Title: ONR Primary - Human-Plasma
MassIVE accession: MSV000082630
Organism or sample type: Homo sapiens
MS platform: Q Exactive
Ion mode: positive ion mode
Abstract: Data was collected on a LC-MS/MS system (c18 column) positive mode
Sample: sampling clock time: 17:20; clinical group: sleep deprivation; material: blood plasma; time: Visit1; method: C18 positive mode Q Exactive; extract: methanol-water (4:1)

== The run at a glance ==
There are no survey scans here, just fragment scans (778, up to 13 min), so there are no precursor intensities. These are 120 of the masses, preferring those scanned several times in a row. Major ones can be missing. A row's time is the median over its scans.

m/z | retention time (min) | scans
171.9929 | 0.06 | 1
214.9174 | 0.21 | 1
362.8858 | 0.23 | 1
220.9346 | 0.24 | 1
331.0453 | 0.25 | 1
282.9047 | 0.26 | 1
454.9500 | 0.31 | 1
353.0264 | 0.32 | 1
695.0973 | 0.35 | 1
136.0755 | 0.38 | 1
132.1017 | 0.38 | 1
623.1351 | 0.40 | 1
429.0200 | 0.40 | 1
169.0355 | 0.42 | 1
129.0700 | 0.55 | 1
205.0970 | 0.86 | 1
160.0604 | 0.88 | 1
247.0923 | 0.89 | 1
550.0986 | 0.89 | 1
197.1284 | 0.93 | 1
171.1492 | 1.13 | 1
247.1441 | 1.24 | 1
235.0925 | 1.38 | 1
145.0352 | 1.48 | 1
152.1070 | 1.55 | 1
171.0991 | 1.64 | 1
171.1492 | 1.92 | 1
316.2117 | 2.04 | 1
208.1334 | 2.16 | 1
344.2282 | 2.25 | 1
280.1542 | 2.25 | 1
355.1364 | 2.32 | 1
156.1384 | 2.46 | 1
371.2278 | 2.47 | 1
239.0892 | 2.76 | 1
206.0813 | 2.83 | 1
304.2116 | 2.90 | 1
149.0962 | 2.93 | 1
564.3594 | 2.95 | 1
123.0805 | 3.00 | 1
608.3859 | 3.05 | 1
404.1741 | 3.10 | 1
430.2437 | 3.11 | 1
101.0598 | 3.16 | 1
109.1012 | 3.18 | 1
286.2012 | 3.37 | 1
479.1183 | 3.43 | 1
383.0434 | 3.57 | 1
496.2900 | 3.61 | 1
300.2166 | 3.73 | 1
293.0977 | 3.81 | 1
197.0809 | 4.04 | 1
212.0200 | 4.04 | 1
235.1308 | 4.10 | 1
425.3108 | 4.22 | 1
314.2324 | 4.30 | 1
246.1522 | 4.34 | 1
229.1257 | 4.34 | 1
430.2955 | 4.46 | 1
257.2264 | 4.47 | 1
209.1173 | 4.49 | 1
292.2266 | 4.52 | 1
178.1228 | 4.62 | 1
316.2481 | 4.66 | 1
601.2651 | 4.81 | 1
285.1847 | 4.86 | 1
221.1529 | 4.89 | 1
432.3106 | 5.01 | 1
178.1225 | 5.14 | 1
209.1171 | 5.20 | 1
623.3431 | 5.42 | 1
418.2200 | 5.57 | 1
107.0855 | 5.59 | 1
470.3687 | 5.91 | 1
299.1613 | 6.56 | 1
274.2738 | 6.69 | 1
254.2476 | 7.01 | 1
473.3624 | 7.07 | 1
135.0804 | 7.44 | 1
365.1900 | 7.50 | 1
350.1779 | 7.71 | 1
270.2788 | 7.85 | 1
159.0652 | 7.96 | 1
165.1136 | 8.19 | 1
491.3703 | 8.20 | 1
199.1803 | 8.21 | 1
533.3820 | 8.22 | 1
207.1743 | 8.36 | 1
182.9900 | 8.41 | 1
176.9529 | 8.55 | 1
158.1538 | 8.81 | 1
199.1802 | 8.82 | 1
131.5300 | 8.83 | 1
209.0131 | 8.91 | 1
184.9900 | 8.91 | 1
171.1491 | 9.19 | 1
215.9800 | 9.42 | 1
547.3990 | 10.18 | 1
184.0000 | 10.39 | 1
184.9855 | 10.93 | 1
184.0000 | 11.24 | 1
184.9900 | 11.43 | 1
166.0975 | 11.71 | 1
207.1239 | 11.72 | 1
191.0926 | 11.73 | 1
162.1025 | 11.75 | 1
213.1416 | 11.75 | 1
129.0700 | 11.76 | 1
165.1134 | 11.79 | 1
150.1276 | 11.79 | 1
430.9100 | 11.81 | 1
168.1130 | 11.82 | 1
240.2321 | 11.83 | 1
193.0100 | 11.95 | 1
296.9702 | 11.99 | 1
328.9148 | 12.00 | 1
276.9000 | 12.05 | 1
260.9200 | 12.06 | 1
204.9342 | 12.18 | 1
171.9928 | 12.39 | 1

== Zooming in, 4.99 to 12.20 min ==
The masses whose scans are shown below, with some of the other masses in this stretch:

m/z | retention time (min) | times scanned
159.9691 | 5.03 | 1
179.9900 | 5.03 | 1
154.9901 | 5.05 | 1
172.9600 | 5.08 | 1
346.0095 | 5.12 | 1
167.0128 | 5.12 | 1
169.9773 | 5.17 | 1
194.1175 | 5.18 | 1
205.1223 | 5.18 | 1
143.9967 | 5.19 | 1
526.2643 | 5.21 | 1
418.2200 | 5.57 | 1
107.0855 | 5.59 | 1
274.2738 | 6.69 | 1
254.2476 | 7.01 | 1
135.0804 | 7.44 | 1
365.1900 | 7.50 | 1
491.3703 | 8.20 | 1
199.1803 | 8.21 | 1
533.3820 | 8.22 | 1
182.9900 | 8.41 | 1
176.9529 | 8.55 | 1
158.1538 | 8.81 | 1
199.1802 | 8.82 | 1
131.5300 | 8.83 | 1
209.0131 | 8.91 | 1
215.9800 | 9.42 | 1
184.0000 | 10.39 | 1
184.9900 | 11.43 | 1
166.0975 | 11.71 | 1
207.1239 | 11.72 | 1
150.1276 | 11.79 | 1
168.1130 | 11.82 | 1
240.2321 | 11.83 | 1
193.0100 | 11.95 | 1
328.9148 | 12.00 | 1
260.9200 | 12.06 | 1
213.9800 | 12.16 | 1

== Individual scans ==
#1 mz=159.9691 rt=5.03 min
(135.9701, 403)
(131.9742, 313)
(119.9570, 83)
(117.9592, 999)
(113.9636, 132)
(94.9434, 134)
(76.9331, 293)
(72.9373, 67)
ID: Reads as inorganic or metal-containing ion. Confidence 0.80.

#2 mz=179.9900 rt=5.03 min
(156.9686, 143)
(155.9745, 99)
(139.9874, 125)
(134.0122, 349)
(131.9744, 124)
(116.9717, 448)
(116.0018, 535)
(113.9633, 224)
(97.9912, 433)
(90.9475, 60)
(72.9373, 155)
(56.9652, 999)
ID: Reads as inorganic or metal-containing ion. Confidence 0.80.

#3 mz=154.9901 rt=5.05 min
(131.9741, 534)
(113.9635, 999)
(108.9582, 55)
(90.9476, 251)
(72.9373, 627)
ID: Reads as inorganic or metal-containing ion. Confidence 0.80.

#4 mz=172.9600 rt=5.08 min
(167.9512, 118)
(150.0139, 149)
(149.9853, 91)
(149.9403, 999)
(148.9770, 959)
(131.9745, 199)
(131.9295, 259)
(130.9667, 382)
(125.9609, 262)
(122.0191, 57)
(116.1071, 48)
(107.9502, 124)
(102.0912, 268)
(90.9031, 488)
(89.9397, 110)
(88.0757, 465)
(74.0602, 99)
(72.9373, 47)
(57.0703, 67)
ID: Reads as inorganic or metal-containing ion. Confidence 0.80.

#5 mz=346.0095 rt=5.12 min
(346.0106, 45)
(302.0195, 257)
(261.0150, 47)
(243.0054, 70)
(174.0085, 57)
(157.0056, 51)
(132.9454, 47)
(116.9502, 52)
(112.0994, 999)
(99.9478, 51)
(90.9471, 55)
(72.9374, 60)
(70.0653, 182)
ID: Neutral losses: CO2 to 302.0195. By mass alone: 70.0653 C4H8N+. Often a marker: 70.0653 (proline immonium); isomers are possible.

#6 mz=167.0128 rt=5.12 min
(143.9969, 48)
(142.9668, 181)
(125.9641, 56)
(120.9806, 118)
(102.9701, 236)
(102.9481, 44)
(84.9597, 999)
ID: Reads as inorganic or metal-containing ion. Confidence 0.80.

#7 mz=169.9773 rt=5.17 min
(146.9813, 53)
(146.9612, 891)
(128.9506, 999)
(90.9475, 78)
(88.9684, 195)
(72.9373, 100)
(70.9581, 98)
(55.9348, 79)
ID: Reads as inorganic or metal-containing ion. Confidence 0.80.

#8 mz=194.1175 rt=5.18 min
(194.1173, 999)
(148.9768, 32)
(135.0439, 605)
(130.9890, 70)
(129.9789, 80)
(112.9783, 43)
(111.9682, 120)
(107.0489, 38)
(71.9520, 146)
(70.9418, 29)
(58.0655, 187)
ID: Likely formula C11H16NO2 ([M]+, ion C11H16NO2+). Confidence 0.81.
Possible structures for C11H16NO2 [M]+ (probability): (4-carboxyphenyl)methyl-trimethylazanium, C[N+](C)(C)Cc1ccc(C(=O)O)cc1 (0.48) | (3-carboxyphenyl)methyl-trimethylazanium, C[N+](C)(C)Cc1cccc(C(=O)O)c1 (0.03) | something else (0.49)
Peak formulas, by exact mass: 194.1173 C11H16NO2+ precursor | 135.0439 C8H7O2+ (loss of C3H9N) | 107.0489 C7H7O+ (loss of C4H9NO) | 58.0655 C3H8N+

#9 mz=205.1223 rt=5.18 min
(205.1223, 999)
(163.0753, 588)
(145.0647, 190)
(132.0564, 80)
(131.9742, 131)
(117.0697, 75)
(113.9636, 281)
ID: Ion formula probably C13H17O2+. Confidence 0.59.
Peak formulas, by exact mass: 205.1223 C13H17O2+ precursor | 163.0753 C10H11O2+ (loss of C3H6) | 145.0647 C10H9O+ (loss of C3H8O) | 132.0564 C9H8O+• | 117.0697 C9H9+ (loss of C4H8O2)

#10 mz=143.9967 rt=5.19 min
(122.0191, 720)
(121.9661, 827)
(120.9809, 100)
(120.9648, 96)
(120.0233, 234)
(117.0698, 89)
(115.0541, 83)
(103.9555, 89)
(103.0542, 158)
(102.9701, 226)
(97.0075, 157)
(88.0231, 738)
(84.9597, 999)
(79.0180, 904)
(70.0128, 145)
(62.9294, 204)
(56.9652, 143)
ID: By mass alone: 79.0180 C5H3O+.

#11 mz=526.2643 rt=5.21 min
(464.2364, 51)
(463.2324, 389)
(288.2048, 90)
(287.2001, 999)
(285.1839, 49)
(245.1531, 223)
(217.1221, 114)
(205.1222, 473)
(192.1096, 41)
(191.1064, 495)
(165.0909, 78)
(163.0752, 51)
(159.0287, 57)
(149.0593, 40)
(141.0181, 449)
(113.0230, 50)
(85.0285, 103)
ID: Likely formula C26H36O10 ([M+NH4]+, ion C26H40NO10+). Confidence 0.88. Class: Prenol lipids.
Peak formulas, by exact mass: 463.2324 C25H35O8+ (loss of CH5NO2) | 287.2001 C19H27O2+ | 285.1839 C19H25O2+ | 245.1531 C16H21O2+ | 217.1221 C14H17O2+ | 205.1222 C13H17O2+ | 191.1064 C12H15O2+ | 165.0909 C10H13O2+ | 163.0752 C10H11O2+ | 159.0287 C6H7O5+ | 149.0593 C9H9O2+ | 141.0181 C6H5O4+ | 113.0230 C5H5O3+ | 85.0285 C4H5O2+

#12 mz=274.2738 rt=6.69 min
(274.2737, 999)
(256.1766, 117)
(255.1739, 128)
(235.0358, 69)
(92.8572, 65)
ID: Ion formula probably C16H36NO2+.

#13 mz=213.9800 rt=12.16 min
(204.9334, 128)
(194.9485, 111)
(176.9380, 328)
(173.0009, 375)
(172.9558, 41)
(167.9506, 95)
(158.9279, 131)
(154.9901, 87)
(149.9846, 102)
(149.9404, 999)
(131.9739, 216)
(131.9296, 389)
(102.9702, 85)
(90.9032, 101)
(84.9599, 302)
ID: Reads as inorganic or metal-containing ion. Confidence 0.80.

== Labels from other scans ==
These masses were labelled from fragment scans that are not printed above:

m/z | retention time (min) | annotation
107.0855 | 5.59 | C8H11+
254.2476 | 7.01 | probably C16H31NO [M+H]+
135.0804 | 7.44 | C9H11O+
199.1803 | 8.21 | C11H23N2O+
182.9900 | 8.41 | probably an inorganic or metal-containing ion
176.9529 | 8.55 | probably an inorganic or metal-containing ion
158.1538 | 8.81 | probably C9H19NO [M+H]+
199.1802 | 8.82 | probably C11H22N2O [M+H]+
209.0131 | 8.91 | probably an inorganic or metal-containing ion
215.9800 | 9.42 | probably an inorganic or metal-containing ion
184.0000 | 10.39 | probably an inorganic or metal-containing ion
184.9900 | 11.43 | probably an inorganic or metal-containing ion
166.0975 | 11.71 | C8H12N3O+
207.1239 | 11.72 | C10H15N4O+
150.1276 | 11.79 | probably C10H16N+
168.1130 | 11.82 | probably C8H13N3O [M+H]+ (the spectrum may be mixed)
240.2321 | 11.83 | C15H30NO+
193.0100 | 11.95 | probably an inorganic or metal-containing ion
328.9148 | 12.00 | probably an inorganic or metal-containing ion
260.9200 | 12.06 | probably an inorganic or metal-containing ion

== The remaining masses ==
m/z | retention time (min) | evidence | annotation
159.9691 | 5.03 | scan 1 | probably an inorganic or metal-containing ion
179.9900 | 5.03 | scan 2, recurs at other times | probably an inorganic or metal-containing ion (perhaps background, or a peak's tail)
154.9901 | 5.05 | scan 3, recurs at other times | probably an inorganic or metal-containing ion (perhaps background, or a peak's tail)
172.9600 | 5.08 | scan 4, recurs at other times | probably an inorganic or metal-containing ion (perhaps background, or a peak's tail)
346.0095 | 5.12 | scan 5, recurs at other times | unknown (perhaps background, or a peak's tail)
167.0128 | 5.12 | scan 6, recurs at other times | probably an inorganic or metal-containing ion (perhaps background, or a peak's tail)
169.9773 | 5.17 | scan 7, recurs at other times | probably an inorganic or metal-containing ion (perhaps background, or a peak's tail)
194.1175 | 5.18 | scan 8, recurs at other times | probably C11H16NO2 [M]+ (perhaps background, or a peak's tail)
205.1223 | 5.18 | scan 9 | tentatively C13H17O2+
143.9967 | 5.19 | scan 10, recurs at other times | unknown (perhaps background, or a peak's tail)
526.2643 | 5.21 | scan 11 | probably C26H36O10 [M+NH4]+
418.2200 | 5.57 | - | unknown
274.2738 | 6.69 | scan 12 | tentatively C16H36NO2+
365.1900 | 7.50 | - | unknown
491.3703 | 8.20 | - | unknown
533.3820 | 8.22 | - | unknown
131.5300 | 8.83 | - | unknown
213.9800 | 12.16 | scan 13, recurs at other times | probably an inorganic or metal-containing ion (perhaps background, or a peak's tail)